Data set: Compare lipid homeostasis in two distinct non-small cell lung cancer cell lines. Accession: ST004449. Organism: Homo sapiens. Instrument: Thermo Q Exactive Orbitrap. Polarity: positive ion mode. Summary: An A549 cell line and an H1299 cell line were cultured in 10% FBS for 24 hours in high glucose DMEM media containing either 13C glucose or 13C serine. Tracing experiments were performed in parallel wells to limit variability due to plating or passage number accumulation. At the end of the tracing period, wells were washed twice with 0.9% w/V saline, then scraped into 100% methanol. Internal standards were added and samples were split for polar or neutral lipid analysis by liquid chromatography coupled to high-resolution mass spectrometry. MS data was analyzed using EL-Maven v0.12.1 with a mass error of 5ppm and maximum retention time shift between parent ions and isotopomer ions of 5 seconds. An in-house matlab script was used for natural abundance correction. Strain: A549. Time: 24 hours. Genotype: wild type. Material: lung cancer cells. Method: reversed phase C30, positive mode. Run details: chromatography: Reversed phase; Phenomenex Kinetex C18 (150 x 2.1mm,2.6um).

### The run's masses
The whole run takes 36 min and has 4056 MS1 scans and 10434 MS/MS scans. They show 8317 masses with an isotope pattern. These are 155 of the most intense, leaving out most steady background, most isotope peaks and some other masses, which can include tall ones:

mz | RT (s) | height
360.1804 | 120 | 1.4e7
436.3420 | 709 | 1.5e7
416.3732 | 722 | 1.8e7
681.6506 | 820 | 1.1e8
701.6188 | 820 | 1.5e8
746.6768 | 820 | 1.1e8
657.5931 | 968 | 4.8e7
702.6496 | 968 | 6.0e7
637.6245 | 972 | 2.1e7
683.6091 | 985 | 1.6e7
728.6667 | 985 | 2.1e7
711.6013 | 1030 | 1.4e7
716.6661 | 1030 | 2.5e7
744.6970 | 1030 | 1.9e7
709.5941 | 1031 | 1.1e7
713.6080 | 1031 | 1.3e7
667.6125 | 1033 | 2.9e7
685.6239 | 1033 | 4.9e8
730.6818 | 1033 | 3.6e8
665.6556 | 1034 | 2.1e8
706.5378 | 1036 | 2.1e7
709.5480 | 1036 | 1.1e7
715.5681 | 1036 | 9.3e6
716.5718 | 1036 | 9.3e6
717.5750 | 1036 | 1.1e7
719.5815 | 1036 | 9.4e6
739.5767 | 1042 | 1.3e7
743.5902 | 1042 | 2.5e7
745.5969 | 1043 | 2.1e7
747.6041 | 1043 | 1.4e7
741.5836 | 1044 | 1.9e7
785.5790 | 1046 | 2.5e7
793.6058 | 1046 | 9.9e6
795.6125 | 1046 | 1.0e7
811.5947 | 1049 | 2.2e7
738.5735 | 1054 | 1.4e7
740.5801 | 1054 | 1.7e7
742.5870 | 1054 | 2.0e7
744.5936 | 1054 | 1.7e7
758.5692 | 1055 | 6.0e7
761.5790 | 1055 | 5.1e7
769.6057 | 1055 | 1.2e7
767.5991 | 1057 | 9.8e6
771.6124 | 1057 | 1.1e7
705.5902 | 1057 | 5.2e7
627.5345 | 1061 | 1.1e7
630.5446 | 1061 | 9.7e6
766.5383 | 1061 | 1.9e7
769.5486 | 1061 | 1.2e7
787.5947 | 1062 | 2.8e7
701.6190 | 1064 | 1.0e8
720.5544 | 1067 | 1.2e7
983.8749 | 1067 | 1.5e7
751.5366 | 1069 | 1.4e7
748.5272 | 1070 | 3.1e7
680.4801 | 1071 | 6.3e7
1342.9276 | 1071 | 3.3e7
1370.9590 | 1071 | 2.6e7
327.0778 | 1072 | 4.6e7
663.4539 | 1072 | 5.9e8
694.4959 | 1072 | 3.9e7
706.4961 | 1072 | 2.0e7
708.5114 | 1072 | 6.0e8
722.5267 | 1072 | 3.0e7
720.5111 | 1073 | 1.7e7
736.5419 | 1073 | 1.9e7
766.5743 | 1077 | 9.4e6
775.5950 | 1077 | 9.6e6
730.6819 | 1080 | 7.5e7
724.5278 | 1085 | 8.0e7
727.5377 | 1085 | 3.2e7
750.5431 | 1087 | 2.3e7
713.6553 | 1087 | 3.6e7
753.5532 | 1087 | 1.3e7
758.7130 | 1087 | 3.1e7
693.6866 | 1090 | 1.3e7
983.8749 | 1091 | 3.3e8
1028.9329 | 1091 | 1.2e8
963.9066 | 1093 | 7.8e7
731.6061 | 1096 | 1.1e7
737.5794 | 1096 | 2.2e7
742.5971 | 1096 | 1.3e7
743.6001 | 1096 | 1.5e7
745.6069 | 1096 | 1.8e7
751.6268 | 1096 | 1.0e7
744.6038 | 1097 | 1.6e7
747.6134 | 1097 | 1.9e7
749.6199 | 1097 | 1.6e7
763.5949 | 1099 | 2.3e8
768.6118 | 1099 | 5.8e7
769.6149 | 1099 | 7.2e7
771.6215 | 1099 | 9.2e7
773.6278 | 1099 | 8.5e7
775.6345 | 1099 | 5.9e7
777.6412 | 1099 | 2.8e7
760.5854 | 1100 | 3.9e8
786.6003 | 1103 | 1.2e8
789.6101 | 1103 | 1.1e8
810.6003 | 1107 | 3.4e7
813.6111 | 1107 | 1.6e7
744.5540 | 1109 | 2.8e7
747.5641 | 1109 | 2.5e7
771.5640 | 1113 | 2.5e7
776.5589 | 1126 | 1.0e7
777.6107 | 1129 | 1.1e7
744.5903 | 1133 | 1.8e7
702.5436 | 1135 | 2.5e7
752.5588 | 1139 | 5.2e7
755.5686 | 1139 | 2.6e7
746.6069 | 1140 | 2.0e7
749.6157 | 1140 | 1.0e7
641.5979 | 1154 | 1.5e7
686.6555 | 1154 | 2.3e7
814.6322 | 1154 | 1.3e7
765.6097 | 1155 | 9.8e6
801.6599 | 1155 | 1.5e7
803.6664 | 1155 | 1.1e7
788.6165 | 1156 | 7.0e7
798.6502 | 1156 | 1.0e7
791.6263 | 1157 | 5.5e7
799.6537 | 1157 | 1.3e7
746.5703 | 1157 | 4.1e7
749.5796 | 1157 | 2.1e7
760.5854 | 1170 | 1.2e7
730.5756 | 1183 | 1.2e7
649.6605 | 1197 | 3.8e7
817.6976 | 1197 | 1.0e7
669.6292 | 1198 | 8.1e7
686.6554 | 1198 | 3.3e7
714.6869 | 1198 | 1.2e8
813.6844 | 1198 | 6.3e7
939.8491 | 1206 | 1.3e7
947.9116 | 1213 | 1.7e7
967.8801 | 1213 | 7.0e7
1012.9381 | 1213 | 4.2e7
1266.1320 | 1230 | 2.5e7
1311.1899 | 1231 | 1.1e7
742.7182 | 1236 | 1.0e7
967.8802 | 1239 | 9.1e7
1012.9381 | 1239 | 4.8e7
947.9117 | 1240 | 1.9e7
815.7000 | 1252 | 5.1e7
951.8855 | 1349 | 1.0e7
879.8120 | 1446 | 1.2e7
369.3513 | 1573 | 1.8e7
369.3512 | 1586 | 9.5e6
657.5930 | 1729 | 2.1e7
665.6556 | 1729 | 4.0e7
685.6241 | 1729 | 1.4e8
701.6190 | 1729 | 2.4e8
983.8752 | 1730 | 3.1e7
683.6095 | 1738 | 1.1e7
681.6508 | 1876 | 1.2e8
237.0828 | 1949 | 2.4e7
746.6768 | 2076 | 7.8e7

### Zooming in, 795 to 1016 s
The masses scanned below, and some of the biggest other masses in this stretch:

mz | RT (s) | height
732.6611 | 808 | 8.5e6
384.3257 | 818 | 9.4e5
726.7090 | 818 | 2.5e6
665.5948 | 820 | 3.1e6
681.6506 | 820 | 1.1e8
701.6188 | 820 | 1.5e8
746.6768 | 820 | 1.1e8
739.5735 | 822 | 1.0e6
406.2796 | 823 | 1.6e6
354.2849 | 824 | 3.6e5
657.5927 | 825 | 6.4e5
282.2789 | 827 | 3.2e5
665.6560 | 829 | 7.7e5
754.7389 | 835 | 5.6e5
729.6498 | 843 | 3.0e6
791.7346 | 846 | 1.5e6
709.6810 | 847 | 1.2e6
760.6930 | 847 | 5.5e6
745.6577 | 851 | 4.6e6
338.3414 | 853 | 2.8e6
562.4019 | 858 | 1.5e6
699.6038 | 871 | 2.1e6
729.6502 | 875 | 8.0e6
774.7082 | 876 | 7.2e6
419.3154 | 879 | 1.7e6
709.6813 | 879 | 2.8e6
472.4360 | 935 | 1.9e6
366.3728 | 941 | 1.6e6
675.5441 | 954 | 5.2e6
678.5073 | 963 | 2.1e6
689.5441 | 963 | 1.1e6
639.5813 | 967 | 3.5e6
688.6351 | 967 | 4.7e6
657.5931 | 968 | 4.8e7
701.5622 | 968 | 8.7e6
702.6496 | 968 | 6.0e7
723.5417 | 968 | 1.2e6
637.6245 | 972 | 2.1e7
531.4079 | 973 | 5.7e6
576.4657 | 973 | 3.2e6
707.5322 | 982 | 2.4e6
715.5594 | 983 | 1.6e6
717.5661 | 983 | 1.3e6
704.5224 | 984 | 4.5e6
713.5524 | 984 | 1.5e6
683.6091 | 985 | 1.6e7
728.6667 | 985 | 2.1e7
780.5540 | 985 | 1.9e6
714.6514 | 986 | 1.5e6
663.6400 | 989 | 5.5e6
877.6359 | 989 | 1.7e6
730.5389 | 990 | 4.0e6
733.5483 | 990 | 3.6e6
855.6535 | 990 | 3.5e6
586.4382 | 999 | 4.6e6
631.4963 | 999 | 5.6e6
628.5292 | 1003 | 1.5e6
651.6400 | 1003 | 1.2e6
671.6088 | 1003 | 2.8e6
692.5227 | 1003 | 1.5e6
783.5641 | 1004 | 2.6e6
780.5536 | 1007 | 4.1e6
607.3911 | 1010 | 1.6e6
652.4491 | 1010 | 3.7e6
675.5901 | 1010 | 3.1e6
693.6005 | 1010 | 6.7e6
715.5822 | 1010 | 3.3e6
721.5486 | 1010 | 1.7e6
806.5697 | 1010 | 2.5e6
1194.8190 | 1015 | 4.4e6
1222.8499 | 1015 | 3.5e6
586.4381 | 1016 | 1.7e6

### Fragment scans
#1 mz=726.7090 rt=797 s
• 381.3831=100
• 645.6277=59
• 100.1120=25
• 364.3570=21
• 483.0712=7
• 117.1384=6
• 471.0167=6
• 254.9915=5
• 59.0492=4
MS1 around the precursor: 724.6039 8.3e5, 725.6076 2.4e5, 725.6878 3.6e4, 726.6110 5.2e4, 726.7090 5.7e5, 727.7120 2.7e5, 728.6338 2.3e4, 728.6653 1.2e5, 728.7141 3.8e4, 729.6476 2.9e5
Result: Fragments with one fitting formula: 117.1384 C6H17N2+, 100.1120 C6H14N+. Ranked ion formulas (unconfirmed): C44H92N3O4+, score 0.10. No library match.

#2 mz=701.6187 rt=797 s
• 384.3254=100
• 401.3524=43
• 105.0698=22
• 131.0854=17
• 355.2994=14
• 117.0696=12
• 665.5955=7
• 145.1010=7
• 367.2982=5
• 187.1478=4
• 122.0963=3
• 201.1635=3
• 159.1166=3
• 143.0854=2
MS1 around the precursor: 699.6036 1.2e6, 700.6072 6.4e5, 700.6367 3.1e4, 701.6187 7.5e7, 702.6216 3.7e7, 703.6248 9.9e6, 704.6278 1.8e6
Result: [M+H]+ of C44H80N2O4; a weak lead is CCCCCCC(O)CCCCCCCCCCC(=O)NCc1cccc(CNC(=O)CCCCCCCCCCC(O)CCCCCC)c1 or something close to it.
Annotated peaks: 665.5955 = C44H77N2O2+ | 401.3524 = C26H45N2O+ | 384.3254 = C26H42NO+ | 367.2982 = C26H39O+ | 355.2994 = C25H39O+ | 145.1010 = C11H13+ | 131.0854 = C10H11+ | 117.0696 = C9H9+ | 105.0698 = C8H9+

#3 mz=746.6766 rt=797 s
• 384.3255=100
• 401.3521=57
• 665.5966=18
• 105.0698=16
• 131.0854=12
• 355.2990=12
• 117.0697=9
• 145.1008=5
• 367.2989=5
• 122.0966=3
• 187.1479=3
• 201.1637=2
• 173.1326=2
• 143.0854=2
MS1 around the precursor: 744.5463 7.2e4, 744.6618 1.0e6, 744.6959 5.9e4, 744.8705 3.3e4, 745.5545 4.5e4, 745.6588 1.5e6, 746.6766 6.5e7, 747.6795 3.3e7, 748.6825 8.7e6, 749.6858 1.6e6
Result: Fragments with one fitting formula: 145.1008 C11H13+, 131.0854 C10H11+, 117.0697 C9H9+, 105.0698 C8H9+. Ranked ion formulas (unconfirmed): C46H88N3O4+, score 0.27. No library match.

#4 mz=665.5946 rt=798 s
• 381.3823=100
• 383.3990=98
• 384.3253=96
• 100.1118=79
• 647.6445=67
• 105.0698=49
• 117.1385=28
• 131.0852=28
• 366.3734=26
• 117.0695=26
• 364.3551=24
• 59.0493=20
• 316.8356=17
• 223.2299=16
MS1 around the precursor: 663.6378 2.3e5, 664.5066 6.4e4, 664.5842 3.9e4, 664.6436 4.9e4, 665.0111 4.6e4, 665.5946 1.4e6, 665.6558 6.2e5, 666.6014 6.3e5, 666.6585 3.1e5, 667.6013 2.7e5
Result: Fragments with one fitting formula: 131.0852 C10H11+, 117.1385 C6H17N2+, 117.0695 C9H9+, 105.0698 C8H9+, 100.1118 C6H14N+, 59.0493 C3H7O+. Ranked ion formulas (unconfirmed): C44H77N2O2+, score 0.22. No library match.

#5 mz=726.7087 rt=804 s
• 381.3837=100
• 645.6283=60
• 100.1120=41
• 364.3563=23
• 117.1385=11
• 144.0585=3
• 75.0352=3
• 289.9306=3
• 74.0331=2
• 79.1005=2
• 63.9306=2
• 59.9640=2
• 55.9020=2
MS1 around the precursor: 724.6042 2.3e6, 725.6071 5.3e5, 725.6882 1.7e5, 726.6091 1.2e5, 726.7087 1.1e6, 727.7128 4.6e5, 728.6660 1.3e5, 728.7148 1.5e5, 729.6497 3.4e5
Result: Fragments with one fitting formula: 117.1385 C6H17N2+, 100.1120 C6H14N+. Ranked ion formulas (unconfirmed): C44H92N3O4+, score 0.22. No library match.

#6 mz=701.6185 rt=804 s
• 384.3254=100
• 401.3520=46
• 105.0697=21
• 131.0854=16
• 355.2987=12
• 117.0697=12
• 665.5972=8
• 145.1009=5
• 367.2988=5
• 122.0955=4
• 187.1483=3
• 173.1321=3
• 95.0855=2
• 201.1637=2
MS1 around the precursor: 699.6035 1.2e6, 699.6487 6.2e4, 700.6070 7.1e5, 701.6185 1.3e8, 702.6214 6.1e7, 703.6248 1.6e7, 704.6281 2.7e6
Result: [M+H]+ of C44H80N2O4; a weak lead is CCCCCCC(O)CCCCCCCCCCC(=O)NCc1cccc(CNC(=O)CCCCCCCCCCC(O)CCCCCC)c1 or something close to it.
Annotated peaks: 665.5972 = C44H77N2O2+ | 401.3520 = C26H45N2O+ | 384.3254 = C26H42NO+ | 367.2988 = C26H39O+ | 355.2987 = C25H39O+ | 145.1009 = C11H13+ | 131.0854 = C10H11+ | 117.0697 = C9H9+ | 105.0697 = C8H9+

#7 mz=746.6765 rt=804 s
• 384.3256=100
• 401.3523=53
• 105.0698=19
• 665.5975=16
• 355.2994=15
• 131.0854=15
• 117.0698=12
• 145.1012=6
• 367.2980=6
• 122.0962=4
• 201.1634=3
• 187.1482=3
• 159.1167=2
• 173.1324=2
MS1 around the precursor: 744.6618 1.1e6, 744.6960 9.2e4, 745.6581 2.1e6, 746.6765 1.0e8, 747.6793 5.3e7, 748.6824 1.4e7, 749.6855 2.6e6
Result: Fragments with one fitting formula: 145.1012 C11H13+, 131.0854 C10H11+, 117.0698 C9H9+, 105.0698 C8H9+. Ranked ion formulas (unconfirmed): C46H88N3O4+, score 0.21. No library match.

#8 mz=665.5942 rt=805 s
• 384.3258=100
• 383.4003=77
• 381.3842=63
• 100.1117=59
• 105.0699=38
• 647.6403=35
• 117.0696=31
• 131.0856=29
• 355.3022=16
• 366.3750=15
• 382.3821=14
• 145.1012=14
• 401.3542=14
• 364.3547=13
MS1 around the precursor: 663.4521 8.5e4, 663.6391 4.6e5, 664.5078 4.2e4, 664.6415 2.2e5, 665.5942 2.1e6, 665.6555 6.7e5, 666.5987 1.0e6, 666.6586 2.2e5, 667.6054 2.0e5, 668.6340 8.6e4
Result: Fragments with one fitting formula: 145.1012 C11H13+, 131.0856 C10H11+, 117.0696 C9H9+, 105.0699 C8H9+, 100.1117 C6H14N+. Ranked ion formulas (unconfirmed): C44H77N2O2+, score 0.19. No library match.

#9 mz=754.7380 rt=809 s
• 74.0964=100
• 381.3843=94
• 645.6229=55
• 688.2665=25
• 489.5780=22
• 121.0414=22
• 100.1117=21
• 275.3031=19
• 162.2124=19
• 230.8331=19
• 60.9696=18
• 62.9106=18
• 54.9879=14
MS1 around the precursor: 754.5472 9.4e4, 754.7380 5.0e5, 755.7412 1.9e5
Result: Fragments with one fitting formula: 100.1117 C6H14N+, 74.0964 C4H12N+. No confident formula. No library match.

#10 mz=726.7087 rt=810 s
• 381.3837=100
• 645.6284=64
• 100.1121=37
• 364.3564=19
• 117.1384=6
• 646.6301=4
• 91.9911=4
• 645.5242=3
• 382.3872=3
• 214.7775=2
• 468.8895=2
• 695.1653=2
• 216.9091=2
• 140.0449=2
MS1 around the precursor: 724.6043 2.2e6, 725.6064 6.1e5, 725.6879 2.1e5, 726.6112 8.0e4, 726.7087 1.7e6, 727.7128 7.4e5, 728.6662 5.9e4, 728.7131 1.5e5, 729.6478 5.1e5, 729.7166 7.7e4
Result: Fragments with one fitting formula: 117.1384 C6H17N2+, 100.1121 C6H14N+. Ranked ion formulas (unconfirmed): C44H92N3O4+, score 0.20. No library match.

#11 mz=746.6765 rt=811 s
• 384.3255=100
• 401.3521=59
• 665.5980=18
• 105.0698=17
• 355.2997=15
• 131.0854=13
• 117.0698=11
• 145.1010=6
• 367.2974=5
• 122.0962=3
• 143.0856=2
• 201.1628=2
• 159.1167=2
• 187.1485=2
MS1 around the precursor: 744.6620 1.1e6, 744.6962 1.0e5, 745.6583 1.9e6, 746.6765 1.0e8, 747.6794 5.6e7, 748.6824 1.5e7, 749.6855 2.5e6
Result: Fragments with one fitting formula: 145.1010 C11H13+, 131.0854 C10H11+, 117.0698 C9H9+, 105.0698 C8H9+. Ranked ion formulas (unconfirmed): C46H88N3O4+, score 0.22. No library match.

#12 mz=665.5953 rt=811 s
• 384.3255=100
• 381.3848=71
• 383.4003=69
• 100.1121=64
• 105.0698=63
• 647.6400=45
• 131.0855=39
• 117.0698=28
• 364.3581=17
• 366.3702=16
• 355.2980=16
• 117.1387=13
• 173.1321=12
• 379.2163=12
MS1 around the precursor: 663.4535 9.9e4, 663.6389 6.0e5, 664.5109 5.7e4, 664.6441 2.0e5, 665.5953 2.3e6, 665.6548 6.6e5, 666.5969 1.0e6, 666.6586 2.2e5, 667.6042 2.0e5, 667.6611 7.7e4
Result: Fragments with one fitting formula: 173.1321 C13H17+, 131.0855 C10H11+, 117.1387 C6H17N2+, 117.0698 C9H9+, 105.0698 C8H9+, 100.1121 C6H14N+. Ranked ion formulas (unconfirmed): C44H77N2O2+, score 0.32. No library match.

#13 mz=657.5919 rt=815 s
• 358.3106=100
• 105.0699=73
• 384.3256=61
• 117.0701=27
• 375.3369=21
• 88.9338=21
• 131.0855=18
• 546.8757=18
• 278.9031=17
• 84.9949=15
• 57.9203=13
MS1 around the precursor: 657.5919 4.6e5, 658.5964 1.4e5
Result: Best ion formula, uncertain: C42H77N2O3+.
Annotated peaks: 384.3256 = C26H42NO+ | 375.3369 = C24H43N2O+ | 358.3106 = C24H40NO+ | 131.0855 = C10H11+ | 117.0701 = C9H9+ | 105.0699 = C8H9+

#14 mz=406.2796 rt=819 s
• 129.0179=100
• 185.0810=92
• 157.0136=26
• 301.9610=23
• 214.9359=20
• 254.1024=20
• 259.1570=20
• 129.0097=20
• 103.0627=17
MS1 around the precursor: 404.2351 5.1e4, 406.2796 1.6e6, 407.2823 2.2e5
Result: Ion C20H40NO7+, likely [M+NH4]+ of C20H36O7; structure open.
Annotated peaks: 185.0810 = C9H13O4+ | 157.0136 = C6H5O5+ | 129.0179 = C5H5O4+
Chance of each structure for C20H36O7 [M+NH4]+: CCCCCCOC(=O)C(O)(CC(=O)OCCCC)CC(=O)OCCCC (0.28) | CCCCCCOC(=O)CC(O)(CC(=O)OCCCC)C(=O)OCCCC (in silico) (0.15) | tributyl 2-ethoxypropane-1,2,3-tricarboxylate, CCCCOC(=O)CC(CC(=O)OCCCC)(OCC)C(=O)OCCCC (0.04) | not listed (0.53)

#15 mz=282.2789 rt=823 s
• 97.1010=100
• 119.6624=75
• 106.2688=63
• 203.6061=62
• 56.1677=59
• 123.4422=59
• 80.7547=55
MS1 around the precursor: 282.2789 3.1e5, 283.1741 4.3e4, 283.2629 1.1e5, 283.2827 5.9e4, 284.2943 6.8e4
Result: The ion is C18H36NO+. A better scan would help confirm this. Much of the strong signal is not assigned to this ion.

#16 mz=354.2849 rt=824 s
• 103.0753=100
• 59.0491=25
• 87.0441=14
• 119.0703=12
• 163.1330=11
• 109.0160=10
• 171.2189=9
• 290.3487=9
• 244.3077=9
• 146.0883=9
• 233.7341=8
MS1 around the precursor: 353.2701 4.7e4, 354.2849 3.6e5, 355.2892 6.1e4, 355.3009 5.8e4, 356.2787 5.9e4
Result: Ion C17H40NO6+, likely [M+NH4]+ of C17H36O6; structure open.
Annotated peaks: 163.1330 = C8H19O3+ | 119.0703 = C5H11O3+ | 103.0753 = C5H11O2+ | 87.0441 = C4H7O2+ | 59.0491 = C3H7O+
Chance of each structure for C17H36O6 [M+NH4]+: CCCCOCCOCCOCOCCOCCOCCCC (0.24) | not listed (0.76)

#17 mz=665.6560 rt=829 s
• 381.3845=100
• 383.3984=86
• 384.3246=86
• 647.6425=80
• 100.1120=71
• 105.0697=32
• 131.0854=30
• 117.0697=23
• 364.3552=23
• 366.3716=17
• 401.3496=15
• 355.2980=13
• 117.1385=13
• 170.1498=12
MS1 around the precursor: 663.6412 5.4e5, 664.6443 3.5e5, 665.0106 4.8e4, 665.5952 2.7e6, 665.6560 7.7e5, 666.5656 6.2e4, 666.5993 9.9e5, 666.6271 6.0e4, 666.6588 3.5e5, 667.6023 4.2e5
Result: Best ion formula, uncertain: C42H85N2O3+. The spectrum may be mixed.
Annotated peaks: 647.6425 = C42H83N2O2+ | 383.3984 = C24H51N2O+ | 381.3845 = C24H49N2O+ | 366.3716 = C24H48NO+ | 364.3552 = C24H46NO+ | 355.2980 = C25H39O+ | 131.0854 = C10H11+ | 117.1385 = C6H17N2+ | 117.0697 = C9H9+ | 105.0697 = C8H9+ | 100.1120 = C6H14N+
Chance of each structure for C42H84N2O3 [M+H]+: CCCCCCCCCCCCCCCCCC(=O)NCCCCCCNC(=O)CCCCCCCCCCC(O)CCCCCC (in silico) (0.15) | not listed (0.85)

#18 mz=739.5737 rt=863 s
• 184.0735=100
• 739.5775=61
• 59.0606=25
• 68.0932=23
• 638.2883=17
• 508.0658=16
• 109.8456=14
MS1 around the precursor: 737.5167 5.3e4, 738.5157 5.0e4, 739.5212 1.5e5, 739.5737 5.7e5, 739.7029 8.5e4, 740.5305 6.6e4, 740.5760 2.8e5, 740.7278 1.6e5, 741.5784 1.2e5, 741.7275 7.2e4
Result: Best ion formula, uncertain: C42H80N2O6P+.
Annotated peaks: 739.5775 = precursor | 184.0735 = C5H15NO4P+ | 59.0606 = C2H7N2+

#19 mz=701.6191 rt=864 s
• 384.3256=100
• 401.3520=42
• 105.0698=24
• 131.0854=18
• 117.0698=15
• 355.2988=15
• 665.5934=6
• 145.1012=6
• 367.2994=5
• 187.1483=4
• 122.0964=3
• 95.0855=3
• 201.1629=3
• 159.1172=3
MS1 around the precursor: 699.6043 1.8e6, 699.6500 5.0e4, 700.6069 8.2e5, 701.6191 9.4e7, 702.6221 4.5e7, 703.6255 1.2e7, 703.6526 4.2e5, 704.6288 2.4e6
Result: [M+H]+ of C44H80N2O4; a weak lead is CCCCCCC(O)CCCCCCCCCCC(=O)NCc1cccc(CNC(=O)CCCCCCCCCCC(O)CCCCCC)c1 or something close to it.
Annotated peaks: 401.3520 = C26H45N2O+ | 384.3256 = C26H42NO+ | 367.2994 = C26H39O+ | 355.2988 = C25H39O+ | 187.1483 = C14H19+ | 145.1012 = C11H13+ | 131.0854 = C10H11+ | 117.0698 = C9H9+ | 105.0698 = C8H9+

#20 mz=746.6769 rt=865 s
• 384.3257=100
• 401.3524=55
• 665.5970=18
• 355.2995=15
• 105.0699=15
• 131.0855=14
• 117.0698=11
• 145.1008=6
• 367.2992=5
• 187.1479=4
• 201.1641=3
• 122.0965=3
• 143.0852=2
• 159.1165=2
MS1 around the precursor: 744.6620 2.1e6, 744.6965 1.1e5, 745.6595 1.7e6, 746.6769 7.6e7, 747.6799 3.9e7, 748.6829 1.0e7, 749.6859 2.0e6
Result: Fragments with one fitting formula: 145.1008 C11H13+, 131.0855 C10H11+, 117.0698 C9H9+, 105.0699 C8H9+. Ranked ion formulas (unconfirmed): C46H88N3O4+, score 0.27. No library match.

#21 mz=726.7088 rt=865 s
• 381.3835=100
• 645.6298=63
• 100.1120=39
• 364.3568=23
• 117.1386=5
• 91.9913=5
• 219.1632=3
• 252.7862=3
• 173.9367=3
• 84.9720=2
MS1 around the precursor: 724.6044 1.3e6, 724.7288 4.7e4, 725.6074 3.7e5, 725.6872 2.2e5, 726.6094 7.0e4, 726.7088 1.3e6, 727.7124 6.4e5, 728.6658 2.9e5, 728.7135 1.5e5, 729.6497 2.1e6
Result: Best ion formula, uncertain: C44H92N3O4+. This ion alone may not settle the call.
Annotated peaks: 645.6298 = C42H81N2O2+ | 381.3835 = C24H49N2O+ | 364.3568 = C24H46NO+ | 117.1386 = C6H17N2+ | 100.1120 = C6H14N+

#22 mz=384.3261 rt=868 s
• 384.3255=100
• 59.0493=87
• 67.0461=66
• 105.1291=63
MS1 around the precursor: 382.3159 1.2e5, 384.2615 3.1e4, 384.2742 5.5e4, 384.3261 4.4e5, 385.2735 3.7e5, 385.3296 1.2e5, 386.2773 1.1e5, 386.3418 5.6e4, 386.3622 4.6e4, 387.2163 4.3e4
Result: This mass peaks at the same time as that of scan 2, whose fragments include this mass, so it may be a piece broken off in the ion source. Without that clue: Best ion formula, uncertain: C26H42NO+.

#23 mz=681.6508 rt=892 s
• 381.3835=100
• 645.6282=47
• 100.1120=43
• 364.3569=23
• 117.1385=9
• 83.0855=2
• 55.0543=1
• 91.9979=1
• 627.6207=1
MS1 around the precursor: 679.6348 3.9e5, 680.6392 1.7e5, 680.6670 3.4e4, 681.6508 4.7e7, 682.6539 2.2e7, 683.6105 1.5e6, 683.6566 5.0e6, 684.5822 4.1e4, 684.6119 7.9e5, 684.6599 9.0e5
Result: The ion is C42H85N2O4+.
Annotated peaks: 645.6282 = C42H81N2O2+ | 381.3835 = C24H49N2O+ | 364.3569 = C24H46NO+ | 117.1385 = C6H17N2+ | 100.1120 = C6H14N+

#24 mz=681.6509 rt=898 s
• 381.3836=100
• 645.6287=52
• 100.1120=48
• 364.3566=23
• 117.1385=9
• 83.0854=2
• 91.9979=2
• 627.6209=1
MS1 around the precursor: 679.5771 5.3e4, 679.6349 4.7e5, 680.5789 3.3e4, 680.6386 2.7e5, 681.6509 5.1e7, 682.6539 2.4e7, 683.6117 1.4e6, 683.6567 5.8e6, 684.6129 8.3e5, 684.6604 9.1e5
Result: The ion is C42H85N2O4+. Class: Fatty Acyls.
Annotated peaks: 645.6287 = C42H81N2O2+ | 381.3836 = C24H49N2O+ | 364.3566 = C24H46NO+ | 117.1385 = C6H17N2+ | 100.1120 = C6H14N+

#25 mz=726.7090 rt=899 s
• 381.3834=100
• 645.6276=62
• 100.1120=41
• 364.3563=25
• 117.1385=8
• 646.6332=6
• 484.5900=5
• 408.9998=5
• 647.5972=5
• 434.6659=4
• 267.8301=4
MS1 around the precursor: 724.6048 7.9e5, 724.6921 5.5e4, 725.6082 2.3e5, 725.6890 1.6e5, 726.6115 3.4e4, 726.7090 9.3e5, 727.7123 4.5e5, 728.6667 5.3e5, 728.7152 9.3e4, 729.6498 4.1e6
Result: The ion is C44H92N3O4+. This ion alone may not settle the call.
Annotated peaks: 645.6276 = C42H81N2O2+ | 381.3834 = C24H49N2O+ | 364.3563 = C24H46NO+ | 117.1385 = C6H17N2+ | 100.1120 = C6H14N+

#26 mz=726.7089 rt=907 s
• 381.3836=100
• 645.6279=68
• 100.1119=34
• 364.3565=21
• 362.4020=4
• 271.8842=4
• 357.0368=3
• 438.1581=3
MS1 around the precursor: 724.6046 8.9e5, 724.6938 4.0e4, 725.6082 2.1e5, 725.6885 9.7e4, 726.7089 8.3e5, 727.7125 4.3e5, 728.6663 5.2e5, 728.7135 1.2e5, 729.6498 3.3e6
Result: The ion is C44H92N3O4+. This ion alone may not settle the call.
Annotated peaks: 645.6279 = C42H81N2O2+ | 381.3836 = C24H49N2O+ | 364.3565 = C24H46NO+ | 100.1119 = C6H14N+

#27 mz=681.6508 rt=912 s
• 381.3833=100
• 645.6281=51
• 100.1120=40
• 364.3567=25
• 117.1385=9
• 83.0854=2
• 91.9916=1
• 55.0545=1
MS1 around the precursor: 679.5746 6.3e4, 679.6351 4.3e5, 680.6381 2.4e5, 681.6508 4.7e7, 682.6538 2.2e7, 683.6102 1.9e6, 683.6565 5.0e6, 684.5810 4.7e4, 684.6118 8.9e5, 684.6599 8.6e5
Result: The ion is C42H85N2O4+.
Annotated peaks: 645.6281 = C42H81N2O2+ | 381.3833 = C24H49N2O+ | 364.3567 = C24H46NO+ | 117.1385 = C6H17N2+ | 100.1120 = C6H14N+

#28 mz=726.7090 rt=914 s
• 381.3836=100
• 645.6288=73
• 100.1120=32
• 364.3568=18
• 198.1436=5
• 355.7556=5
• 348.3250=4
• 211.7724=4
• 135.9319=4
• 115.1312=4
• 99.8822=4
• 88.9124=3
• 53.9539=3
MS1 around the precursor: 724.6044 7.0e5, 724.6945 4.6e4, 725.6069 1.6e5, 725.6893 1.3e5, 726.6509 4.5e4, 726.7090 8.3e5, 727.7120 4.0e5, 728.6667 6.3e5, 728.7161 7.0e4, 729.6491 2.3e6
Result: The ion is C44H92N3O4+. This ion alone may not settle the call.
Annotated peaks: 645.6288 = C42H81N2O2+ | 381.3836 = C24H49N2O+ | 364.3568 = C24H46NO+ | 348.3250 = C23H42NO+ | 100.1120 = C6H14N+

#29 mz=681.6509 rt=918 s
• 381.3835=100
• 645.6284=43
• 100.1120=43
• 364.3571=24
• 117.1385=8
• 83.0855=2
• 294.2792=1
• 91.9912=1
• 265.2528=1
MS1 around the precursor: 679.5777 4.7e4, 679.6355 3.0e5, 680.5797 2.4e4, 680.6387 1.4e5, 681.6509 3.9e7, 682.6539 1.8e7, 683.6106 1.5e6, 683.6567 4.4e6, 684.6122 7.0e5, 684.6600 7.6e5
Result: The ion is C42H85N2O4+.
Annotated peaks: 645.6284 = C42H81N2O2+ | 381.3835 = C24H49N2O+ | 364.3571 = C24H46NO+ | 117.1385 = C6H17N2+ | 100.1120 = C6H14N+

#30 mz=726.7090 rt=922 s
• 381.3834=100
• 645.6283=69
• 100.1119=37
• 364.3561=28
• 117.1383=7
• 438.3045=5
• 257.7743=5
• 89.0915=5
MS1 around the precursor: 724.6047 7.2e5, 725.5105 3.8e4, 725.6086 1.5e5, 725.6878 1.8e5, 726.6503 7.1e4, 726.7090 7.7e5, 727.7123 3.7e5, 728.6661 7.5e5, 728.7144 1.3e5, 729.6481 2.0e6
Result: The ion is C44H92N3O4+. This ion alone may not settle the call.
Annotated peaks: 645.6283 = C42H81N2O2+ | 381.3834 = C24H49N2O+ | 364.3561 = C24H46NO+ | 117.1383 = C6H17N2+ | 100.1119 = C6H14N+

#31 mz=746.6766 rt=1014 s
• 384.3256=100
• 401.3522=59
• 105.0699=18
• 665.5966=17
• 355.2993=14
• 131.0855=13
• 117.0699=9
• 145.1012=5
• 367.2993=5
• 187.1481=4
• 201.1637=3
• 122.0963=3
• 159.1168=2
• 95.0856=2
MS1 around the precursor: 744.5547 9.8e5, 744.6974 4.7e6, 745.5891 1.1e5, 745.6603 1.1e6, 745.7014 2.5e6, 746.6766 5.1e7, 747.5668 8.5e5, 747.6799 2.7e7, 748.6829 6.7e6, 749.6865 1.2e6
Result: Fragments with one fitting formula: 131.0855 C10H11+, 117.0699 C9H9+, 105.0699 C8H9+. Ranked ion formulas (unconfirmed): C46H88N3O4+, score 0.26. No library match.

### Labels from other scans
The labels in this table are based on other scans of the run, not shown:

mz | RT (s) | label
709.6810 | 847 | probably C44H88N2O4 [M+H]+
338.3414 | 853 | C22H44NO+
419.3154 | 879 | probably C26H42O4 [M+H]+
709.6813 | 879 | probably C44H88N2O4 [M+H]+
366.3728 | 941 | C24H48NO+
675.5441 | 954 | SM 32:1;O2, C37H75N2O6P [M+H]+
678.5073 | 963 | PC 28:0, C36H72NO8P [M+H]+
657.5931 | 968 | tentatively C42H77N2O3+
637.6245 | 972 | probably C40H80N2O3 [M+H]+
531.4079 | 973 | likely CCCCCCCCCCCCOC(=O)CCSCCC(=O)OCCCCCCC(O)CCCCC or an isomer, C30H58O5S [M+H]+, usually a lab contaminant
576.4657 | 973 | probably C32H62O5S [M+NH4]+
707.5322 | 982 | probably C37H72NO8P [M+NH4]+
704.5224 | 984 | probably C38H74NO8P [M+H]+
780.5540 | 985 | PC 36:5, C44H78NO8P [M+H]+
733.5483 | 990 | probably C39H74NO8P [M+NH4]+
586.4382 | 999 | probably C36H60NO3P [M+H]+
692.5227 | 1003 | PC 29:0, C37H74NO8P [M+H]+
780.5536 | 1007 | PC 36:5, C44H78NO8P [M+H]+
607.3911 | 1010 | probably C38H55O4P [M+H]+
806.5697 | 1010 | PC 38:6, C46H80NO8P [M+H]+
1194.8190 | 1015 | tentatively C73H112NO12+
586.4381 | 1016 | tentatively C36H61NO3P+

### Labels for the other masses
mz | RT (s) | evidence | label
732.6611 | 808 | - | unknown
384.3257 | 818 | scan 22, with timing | C26H42NO+, probably an in-source fragment of the molecule that gives 701.6188 (C44H80N2O4), usually a lab contaminant
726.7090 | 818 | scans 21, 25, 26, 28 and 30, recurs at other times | tentatively C44H92N3O4+ (perhaps background, or a peak's tail)
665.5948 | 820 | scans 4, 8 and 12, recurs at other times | unknown (perhaps background, or a peak's tail)
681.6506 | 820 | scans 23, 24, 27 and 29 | C42H85N2O4+
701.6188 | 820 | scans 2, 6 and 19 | tentatively CCCCCCC(O)CCCCCCCCCCC(=O)NCc1cccc(CNC(=O)CCCCCCCCCCC(O)CCCCCC)c1 or an isomer, C44H80N2O4 [M+H]+, usually a lab contaminant
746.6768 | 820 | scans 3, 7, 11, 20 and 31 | unknown
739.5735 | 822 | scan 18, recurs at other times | tentatively C42H80N2O6P+ (perhaps background, or a peak's tail)
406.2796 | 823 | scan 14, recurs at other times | probably C20H36O7 [M+NH4]+ (perhaps background, or a peak's tail)
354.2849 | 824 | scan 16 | probably C17H36O6 [M+NH4]+
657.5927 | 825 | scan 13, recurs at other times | tentatively C42H77N2O3+ (perhaps background, or a peak's tail)
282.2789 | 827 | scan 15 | probably C18H36NO+ (the spectrum may be mixed)
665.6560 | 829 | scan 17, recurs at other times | tentatively C42H85N2O3+ (the spectrum may be mixed) (perhaps background, or a peak's tail)
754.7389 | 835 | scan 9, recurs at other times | unknown (perhaps background, or a peak's tail)
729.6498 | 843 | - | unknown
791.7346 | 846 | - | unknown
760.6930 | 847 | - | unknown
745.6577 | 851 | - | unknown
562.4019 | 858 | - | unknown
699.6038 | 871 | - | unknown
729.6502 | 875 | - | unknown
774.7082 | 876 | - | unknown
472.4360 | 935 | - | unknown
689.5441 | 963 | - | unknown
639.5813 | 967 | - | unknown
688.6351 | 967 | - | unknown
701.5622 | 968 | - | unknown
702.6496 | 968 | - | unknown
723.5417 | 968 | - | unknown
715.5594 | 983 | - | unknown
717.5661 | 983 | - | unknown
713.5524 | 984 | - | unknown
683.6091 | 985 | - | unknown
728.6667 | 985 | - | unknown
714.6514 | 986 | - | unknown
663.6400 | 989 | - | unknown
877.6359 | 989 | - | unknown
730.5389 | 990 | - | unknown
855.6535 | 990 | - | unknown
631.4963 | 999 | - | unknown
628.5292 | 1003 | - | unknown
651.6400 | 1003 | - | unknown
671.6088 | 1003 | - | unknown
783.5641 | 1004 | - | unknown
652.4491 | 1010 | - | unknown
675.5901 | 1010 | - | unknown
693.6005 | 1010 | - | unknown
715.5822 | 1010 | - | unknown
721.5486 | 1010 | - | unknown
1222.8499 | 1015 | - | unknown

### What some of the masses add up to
- At 820 s, 2 masses probably come from one molecule, tentatively CCCCCCC(O)CCCCCCCCCCC(=O)NCc1cccc(CNC(=O)CCCCCCCCCCC(O)CCCCCC)c1 or an isomer (C44H80N2O4), usually a lab contaminant: 701.6188 [M+H]+ and 384.3257 fragment.